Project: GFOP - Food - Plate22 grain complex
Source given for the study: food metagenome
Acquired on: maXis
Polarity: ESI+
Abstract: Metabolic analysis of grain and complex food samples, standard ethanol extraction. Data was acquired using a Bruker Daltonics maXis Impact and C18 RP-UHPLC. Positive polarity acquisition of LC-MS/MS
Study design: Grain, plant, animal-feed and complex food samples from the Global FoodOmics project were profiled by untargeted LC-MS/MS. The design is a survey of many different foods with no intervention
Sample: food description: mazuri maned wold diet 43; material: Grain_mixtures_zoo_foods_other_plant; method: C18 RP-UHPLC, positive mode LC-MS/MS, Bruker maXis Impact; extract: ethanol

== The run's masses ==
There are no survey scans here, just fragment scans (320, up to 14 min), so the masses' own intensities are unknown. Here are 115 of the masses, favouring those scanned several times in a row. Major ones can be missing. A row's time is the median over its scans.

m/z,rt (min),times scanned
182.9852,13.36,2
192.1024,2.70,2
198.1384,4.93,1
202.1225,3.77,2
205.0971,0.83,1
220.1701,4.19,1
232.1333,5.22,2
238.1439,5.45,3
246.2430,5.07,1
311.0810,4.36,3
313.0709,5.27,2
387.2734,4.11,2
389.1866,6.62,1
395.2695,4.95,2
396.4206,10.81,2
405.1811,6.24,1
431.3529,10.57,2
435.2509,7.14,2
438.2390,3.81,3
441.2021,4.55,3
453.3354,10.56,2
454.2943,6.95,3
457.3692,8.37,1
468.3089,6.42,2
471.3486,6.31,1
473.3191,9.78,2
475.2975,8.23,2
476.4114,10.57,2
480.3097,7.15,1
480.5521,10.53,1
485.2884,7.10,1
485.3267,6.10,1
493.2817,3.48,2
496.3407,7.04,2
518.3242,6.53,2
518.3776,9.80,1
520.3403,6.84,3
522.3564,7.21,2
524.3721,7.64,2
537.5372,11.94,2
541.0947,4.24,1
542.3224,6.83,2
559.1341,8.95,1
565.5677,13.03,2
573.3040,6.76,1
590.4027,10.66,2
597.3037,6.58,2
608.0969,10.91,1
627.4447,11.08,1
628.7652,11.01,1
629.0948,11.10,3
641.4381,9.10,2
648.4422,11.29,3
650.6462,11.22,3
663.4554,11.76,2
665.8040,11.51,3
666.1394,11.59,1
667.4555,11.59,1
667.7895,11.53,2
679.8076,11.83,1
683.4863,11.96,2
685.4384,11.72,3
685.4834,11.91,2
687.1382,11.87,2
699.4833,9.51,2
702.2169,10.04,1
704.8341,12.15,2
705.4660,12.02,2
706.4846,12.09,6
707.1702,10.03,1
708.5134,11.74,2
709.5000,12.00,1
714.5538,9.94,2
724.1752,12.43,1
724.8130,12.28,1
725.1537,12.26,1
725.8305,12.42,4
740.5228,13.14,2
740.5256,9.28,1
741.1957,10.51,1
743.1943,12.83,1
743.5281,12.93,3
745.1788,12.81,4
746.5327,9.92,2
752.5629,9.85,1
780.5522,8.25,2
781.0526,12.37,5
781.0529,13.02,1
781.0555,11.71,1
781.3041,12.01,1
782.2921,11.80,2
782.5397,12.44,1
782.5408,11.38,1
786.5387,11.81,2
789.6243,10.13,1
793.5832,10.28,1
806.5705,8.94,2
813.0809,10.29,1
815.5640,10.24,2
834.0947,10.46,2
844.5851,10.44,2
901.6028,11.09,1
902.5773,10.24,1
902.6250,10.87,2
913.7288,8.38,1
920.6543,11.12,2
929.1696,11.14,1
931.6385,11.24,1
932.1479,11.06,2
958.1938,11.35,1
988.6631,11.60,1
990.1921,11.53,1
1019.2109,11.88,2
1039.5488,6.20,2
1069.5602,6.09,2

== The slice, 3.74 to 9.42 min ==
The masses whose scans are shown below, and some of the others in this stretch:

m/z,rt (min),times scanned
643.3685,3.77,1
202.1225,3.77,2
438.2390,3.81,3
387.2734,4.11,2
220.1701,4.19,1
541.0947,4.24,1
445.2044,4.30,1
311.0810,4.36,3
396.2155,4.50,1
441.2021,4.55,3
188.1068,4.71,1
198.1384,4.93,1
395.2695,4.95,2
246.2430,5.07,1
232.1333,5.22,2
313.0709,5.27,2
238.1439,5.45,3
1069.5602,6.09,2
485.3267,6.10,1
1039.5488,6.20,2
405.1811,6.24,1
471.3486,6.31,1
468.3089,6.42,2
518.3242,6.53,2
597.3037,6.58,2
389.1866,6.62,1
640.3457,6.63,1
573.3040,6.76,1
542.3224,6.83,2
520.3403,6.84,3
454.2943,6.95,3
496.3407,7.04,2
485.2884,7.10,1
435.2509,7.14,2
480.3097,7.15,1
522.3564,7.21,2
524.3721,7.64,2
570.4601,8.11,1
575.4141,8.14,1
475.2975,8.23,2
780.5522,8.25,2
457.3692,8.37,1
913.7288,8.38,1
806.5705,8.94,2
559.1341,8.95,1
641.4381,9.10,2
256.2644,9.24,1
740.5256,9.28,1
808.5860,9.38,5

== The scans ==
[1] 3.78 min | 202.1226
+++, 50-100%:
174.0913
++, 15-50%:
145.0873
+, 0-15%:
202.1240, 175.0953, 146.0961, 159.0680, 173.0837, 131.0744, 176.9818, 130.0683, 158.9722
Best ion formula, uncertain: C13H16NO+. This spectrum alone may not be enough to confirm it.
Structure candidates for C13H15NO [M+H]+, most likely first:
47% 6-ethoxy-2,4-dimethylquinoline, CCOc1ccc2nc(C)cc(C)c2c1
53% none of these
Peaks:
m/z 202.1240 precursor
m/z 174.0913 C11H12NO+ loss of C2H4
m/z 146.0961 C10H12N+ loss of C3H4O

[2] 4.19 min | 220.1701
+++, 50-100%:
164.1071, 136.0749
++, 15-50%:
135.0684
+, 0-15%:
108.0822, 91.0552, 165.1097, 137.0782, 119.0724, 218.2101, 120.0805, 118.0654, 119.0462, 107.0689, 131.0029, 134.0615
[M+H]+ of C14H21NO; best candidate, uncertain: 6-Ethoxy-2,3,4-trimethyl-1,2,3,4-tetrahydroquinoline, CCOc1ccc2c(c1)C(C)CC(C)(C)N2. Likely class: Quinolines and derivatives.
Structure candidates for C14H21NO [M+H]+, most likely first:
57% 6-Ethoxy-2,3,4-trimethyl-1,2,3,4-tetrahydroquinoline, CCOc1ccc2c(c1)C(C)CC(C)(C)N2
22% 8-ethoxy-2,2,4-trimethyl-3,4-dihydro-1H-quinoline, CCOc1cccc2c1NC(C)(C)CC2C
5% 7-ethoxy-2,2,4-trimethyl-3,4-dihydro-1H-quinoline, CCOc1ccc2c(c1)NC(C)(C)CC2C
4% 7-ethoxy-1,1,3-trimethyl-2,3-dihydroinden-4-amine, CCOc1ccc(N)c2c1C(C)(C)CC2C
12% none of these
Peaks:
m/z 164.1071 C10H14NO+ loss of C4H8
m/z 135.0684 C8H9NO+•
m/z 91.0552 C7H7+

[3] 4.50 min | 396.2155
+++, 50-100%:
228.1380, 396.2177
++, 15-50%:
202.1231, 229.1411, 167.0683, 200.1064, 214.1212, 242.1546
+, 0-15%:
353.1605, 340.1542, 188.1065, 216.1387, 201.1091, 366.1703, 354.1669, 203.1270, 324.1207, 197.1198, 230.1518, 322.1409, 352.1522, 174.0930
Best ion formula, uncertain: C24H30NO4+.
Peaks:
m/z 396.2177 precursor
m/z 366.1703 C22H24NO4+ loss of C2H6
m/z 340.1542 C20H22NO4+ loss of C4H8
m/z 242.1546 C16H20NO+
m/z 228.1380 C15H18NO+
m/z 216.1387 C14H18NO+
m/z 202.1231 C13H16NO+
m/z 200.1064 C13H14NO+
m/z 188.1065 C12H14NO+

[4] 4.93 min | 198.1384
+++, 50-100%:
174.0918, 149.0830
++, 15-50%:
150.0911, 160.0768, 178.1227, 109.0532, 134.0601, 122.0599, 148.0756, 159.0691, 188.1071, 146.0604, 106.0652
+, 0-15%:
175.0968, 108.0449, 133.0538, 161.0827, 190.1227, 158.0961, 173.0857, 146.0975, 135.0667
Unknown.

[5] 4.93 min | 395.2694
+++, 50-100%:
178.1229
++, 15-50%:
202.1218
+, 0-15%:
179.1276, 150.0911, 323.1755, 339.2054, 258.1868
Ion C25H35N2O2+, likely [M+H]+ of C25H34N2O2; structure open.
Peaks:
m/z 202.1218 C13H16NO+
m/z 178.1229 C11H16NO+
m/z 150.0911 C9H12NO+

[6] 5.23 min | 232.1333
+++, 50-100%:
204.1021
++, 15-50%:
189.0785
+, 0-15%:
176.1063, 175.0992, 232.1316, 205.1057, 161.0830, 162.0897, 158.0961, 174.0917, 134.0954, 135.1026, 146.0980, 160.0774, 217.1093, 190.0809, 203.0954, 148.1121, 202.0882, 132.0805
Ion C14H18NO2+, likely [M+H]+ of C14H17NO2; structure open.
Structure candidates for C14H17NO2 [M+H]+, most likely first:
17% 6-ethoxy-2,2,4-trimethylquinolin-8-one, CCOC1=CC(=O)C2=NC(C)(C)C=C(C)C2=C1
83% none of these
Peaks:
m/z 232.1316 precursor
m/z 204.1021 C12H14NO2+ loss of C2H4
m/z 189.0785 C11H11NO2+•
m/z 176.1063 C11H14NO+ loss of C3H4O
m/z 175.0992 C11H13NO+•
m/z 174.0917 C11H12NO+ loss of C3H6O
m/z 161.0830 C10H11NO+•
m/z 158.0961 C11H12N+ loss of C3H6O2

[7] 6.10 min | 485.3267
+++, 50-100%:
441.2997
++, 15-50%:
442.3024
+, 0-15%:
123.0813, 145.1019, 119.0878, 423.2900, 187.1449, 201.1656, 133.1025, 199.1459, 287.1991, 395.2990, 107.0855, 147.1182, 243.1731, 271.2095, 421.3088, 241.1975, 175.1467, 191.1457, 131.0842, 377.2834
By mass alone: 145.1019 C11H13+, 123.0813 C8H11O+, 107.0855 C8H11+.

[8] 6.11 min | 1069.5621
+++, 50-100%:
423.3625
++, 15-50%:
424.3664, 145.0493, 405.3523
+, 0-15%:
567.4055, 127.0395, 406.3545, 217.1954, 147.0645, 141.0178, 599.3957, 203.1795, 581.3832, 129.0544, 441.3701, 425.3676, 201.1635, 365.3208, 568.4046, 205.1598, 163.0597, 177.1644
[M+H]+ of C54H84O21; probably Soyasaponin bg, CC1=C(O)C(=O)CC(OC2CC(C)(C)CC3C4=CCC5C6(C)CCC(OC7OC(C(=O)O)C(O)C(O)C7OC7OC(CO)C(O)C(O)C7OC7OC(C)C(O)C(O)C7O)C(C)(CO)C6CCC5(C)C4(C)CCC23C)O1 or a near isomer.
Peaks:
m/z 599.3957 C36H55O7+
m/z 423.3625 C30H47O+
m/z 405.3523 C30H45+
m/z 365.3208 C27H41+
m/z 217.1954 C16H25+
m/z 205.1598 C14H21O+
m/z 203.1795 C15H23+
m/z 201.1635 C15H21+
m/z 147.0645 C6H11O4+
m/z 145.0493 C6H9O4+
m/z 141.0178 C6H5O4+
m/z 129.0544 C6H9O3+
m/z 127.0395 C6H7O3+

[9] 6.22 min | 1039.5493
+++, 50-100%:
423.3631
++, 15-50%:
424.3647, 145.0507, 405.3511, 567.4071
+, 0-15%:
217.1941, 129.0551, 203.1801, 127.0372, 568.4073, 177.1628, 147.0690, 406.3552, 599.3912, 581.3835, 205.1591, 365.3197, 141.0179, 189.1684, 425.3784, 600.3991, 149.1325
[M+H]+ of C53H82O20; probably 3-Rha(1-2)Ara(1-2)GluA-22-DDMP Soyasaponenol B (NMR), CC1=C(O)C(=O)CC(OC2CC(C)(C)CC3C4=CCC5C6(C)CCC(OC7OC(C(=O)O)C(O)C(O)C7OC7OCC(O)C(O)C7OC7OC(C)C(O)C(O)C7O)C(C)(CO)C6CCC5(C)C4(C)CCC23C)O1 or a near isomer.
Peaks:
m/z 581.3835 C36H53O6+
m/z 425.3784 C30H49O+
m/z 423.3631 C30H47O+
m/z 405.3511 C30H45+
m/z 365.3197 C27H41+
m/z 205.1591 C14H21O+
m/z 203.1801 C15H23+
m/z 145.0507 C6H9O4+
m/z 141.0179 C6H5O4+
m/z 129.0551 C6H9O3+

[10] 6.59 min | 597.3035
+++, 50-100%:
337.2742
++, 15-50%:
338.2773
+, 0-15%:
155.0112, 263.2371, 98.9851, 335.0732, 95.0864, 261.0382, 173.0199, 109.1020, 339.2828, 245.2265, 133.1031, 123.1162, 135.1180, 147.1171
Tentatively the lipid LPI 18:2 (C27H49O12P, [M+H]+).
Peaks:
m/z 337.2742 C21H37O3+
m/z 335.0732 C9H20O11P+
m/z 263.2371 C18H31O+
m/z 261.0382 C6H14O9P+
m/z 155.0112 C3H8O5P+
m/z 98.9851 H4O4P+
m/z 95.0864 C7H11+

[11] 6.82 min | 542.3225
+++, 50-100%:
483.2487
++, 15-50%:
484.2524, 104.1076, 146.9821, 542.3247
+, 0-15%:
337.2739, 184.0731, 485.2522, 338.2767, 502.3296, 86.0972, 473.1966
Ion C26H50NNaO7P+, likely [M+Na]+ of C26H50NO7P; structure open.
Peaks:
m/z 542.3247 precursor
m/z 483.2487 C23H41NaO7P+ loss of C3H9N
m/z 146.9821 C2H5NaO4P+
m/z 104.1076 C5H14NO+

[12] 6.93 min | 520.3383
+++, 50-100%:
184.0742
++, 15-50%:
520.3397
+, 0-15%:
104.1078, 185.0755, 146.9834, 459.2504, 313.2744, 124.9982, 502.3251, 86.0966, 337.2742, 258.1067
Appears at about the same time as scan 11, and the two masses fit one molecule, C26H50NO7P, as [M+Na]+ there and [M+H]+ here. Tentatively the lipid LPC 18:2 (C26H50NO7P, [M+H]+).
Peaks:
m/z 520.3397 precursor
m/z 337.2742 C21H37O3+
m/z 313.2744 C19H37O3+
m/z 184.0742 C5H15NO4P+
m/z 146.9834 C4H4O4P+
m/z 104.1078 C5H14NO+
m/z 86.0966 C5H12N+

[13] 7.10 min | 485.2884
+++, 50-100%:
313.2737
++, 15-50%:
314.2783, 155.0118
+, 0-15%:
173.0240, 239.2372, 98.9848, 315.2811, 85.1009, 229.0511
Lipid LPG 16:0 (C22H45O9P, [M+H]+), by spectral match. Branching and the place of the chain on the backbone are not determined.
Peaks:
m/z 313.2737 C19H37O3+
m/z 239.2372 C16H31O+

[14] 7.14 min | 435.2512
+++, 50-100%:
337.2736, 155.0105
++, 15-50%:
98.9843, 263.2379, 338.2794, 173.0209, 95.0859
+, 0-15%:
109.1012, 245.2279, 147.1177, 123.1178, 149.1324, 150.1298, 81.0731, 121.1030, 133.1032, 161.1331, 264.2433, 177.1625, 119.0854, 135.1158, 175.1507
Tentatively the lipid LPA 18:2 (C21H39O7P, [M+H]+).
Peaks:
m/z 337.2736 C21H37O3+ loss of H3PO4
m/z 263.2379 C18H31O+
m/z 245.2279 C18H29+
m/z 173.0209 C3H10O6P+
m/z 161.1331 C12H17+
m/z 155.0105 C3H8O5P+
m/z 149.1324 C11H17+
m/z 147.1177 C11H15+
m/z 123.1178 C9H15+
m/z 119.0854 C9H11+
m/z 109.1012 C8H13+
m/z 98.9843 H4O4P+
m/z 95.0859 C7H11+

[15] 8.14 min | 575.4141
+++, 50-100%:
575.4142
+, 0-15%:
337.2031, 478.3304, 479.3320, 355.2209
Best ion formula, uncertain: C29H60NaO9+. This ion alone may not settle the call.

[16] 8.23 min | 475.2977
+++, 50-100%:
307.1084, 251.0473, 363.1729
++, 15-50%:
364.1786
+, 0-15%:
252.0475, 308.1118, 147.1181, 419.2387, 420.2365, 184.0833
Ion C28H44O4P+, likely [M+H]+ of C28H43O4P; structure open.
Peaks:
m/z 363.1729 C20H28O4P+
m/z 307.1084 C16H20O4P+
m/z 251.0473 C12H12O4P+
m/z 147.1181 C11H15+

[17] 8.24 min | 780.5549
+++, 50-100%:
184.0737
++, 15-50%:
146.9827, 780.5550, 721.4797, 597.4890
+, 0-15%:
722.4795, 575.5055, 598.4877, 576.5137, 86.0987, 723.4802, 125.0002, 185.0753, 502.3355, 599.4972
Best ion formula, uncertain: C42H80NNaO8P+.
Peaks:
m/z 780.5550 precursor
m/z 721.4797 C39H71NaO8P+ loss of C3H9N
m/z 146.9827 C2H5NaO4P+

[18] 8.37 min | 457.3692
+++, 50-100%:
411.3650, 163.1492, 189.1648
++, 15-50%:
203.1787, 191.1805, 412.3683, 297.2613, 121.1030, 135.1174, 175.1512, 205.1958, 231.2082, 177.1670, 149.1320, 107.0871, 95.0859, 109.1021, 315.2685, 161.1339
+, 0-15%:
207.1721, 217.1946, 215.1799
Ion C30H49O3+, likely [M+H]+ of C30H48O3; structure open.
Peaks:
m/z 411.3650 C29H47O+ loss of CH2O2
m/z 315.2685 C22H35O+
m/z 217.1946 C16H25+
m/z 215.1799 C16H23+
m/z 205.1958 C15H25+
m/z 203.1787 C15H23+
m/z 191.1805 C14H23+
m/z 189.1648 C14H21+
m/z 163.1492 C12H19+
m/z 149.1320 C11H17+
m/z 135.1174 C10H15+
m/z 109.1021 C8H13+
m/z 95.0859 C7H11+

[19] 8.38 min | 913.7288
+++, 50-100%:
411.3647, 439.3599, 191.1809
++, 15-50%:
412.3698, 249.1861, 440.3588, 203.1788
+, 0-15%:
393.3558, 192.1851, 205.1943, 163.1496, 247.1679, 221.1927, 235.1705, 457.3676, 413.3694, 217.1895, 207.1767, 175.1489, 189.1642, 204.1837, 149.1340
Elutes with scan 18, and the two masses fit one molecule, C30H48O3, as [M+H]+ there and [2M+H]+ here. So this ion is probably C60H97O6+.
Peaks:
m/z 457.3676 C30H49O3+
m/z 439.3599 C30H47O2+
m/z 411.3647 C29H47O+
m/z 249.1861 C16H25O2+
m/z 235.1705 C15H23O2+
m/z 205.1943 C15H25+
m/z 203.1788 C15H23+
m/z 191.1809 C14H23+
m/z 189.1642 C14H21+
m/z 175.1489 C13H19+

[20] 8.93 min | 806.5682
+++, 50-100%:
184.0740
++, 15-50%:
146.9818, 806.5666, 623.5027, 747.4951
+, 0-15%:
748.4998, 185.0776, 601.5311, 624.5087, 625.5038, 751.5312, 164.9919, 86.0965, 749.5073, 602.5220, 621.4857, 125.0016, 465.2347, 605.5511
Ion C46H81NO8P+, likely [M+H]+ of C46H80NO8P; structure open.
Peaks:
m/z 806.5666 precursor
m/z 747.4951 C43H72O8P+ loss of C3H9N
m/z 601.5311 C36H74O4P+
m/z 184.0740 C5H15NO4P+

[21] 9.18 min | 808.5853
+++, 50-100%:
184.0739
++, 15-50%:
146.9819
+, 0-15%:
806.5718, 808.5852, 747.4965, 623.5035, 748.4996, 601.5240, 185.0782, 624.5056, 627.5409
Best ion formula, uncertain: C44H84NNaO8P+. This scan alone may not settle the call.
Peaks:
m/z 808.5852 precursor
m/z 146.9819 C2H5NaO4P+

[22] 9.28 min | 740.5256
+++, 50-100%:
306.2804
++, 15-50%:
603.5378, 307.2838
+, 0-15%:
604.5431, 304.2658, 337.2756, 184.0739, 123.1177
[M+H]+ of C41H74NO8P; a weak lead is LNAPE 18:2/N-18:2, CCCCCC=CCC=CCCCCCCCC(=O)NCCOP(=O)(O)OCC(O)COC(=O)CCCCCCCC=CCC=CCCCCC or something close to it.
Peaks:
m/z 603.5378 C39H71O4+
m/z 337.2756 C21H37O3+
m/z 306.2804 C20H36NO+
m/z 304.2658 C20H34NO+
m/z 184.0739 C5H15NO4P+

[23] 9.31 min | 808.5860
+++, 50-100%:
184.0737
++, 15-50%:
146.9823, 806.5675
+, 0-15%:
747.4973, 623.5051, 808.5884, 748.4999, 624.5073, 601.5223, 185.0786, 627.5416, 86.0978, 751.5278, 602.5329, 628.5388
Best ion formula, uncertain: C44H84NNaO8P+. This scan alone may not settle the call.
Peaks:
m/z 808.5884 precursor
m/z 624.5073 C35H72NNaO4P+
m/z 601.5223 C39H69O4+
m/z 146.9823 C2H5NaO4P+

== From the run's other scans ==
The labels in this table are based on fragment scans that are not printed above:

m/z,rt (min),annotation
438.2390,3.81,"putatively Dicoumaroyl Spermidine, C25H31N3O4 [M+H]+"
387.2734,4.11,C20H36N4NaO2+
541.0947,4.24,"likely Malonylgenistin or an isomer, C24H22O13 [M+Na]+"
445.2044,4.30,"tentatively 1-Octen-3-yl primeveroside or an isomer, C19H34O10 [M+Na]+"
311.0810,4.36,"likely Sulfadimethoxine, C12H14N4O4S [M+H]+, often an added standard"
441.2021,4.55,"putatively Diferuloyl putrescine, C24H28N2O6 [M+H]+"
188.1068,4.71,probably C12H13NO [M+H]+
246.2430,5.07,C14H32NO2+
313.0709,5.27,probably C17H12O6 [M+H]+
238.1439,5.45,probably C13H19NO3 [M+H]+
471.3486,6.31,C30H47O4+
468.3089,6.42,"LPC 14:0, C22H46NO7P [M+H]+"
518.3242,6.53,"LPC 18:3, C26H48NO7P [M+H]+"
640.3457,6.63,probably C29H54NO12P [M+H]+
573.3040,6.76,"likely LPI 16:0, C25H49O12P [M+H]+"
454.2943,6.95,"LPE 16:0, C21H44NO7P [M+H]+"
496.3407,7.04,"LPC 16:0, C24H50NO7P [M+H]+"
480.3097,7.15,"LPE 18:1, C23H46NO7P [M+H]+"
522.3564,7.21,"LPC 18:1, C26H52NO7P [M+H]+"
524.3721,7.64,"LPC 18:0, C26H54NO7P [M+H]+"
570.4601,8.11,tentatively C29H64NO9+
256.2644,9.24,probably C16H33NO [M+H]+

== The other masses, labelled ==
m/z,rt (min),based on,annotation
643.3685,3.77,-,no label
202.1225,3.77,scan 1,tentatively C13H16NO+
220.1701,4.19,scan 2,"tentatively 6-Ethoxy-2,3,4-trimethyl-1,2,3,4-tetrahydroquinoline, C14H21NO [M+H]+, usually a lab contaminant"
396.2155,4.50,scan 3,tentatively C24H30NO4+
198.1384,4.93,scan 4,no label
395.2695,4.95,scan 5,probably C25H34N2O2 [M+H]+
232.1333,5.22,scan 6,probably C14H17NO2 [M+H]+
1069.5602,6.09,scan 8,"likely Soyasaponin bg or an isomer, C54H84O21 [M+H]+"
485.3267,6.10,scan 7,no label
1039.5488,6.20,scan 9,"likely 3-Rha(1-2)Ara(1-2)GluA-22-DDMP Soyasaponenol B (NMR) or an isomer, C53H82O20 [M+H]+"
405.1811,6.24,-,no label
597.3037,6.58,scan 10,"tentatively LPI 18:2, C27H49O12P [M+H]+"
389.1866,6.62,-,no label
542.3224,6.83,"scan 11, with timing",probably [M+Na]+ of the molecule that gives 520.3403 (tentatively LPC 18:2)
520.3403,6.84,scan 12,"tentatively LPC 18:2, C26H50NO7P [M+H]+"
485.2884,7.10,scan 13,"putatively LPG 16:0, C22H45O9P [M+H]+"
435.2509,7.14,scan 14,"tentatively LPA 18:2, C21H39O7P [M+H]+"
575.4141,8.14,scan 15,tentatively C29H60NaO9+
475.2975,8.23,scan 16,probably C28H43O4P [M+H]+
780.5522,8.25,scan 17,tentatively C42H80NNaO8P+
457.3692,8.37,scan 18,probably C30H48O3 [M+H]+
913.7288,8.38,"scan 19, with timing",probably [2M+H]+ of the molecule that gives 457.3692 (C30H48O3)
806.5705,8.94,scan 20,probably C46H80NO8P [M+H]+
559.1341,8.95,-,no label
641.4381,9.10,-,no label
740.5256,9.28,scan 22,"tentatively LNAPE 18:2/N-18:2 or an isomer, C41H74NO8P [M+H]+"
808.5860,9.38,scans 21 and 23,tentatively C44H84NNaO8P+

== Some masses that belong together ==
- At 6.84 min, 2 masses probably come from one molecule, tentatively LPC 18:2 (C26H50NO7P): 520.3403 [M+H]+ and 542.3224 [M+Na]+.
- At 8.37 min, 2 masses probably come from one molecule, C30H48O3: 457.3692 [M+H]+ and 913.7288 [2M+H]+.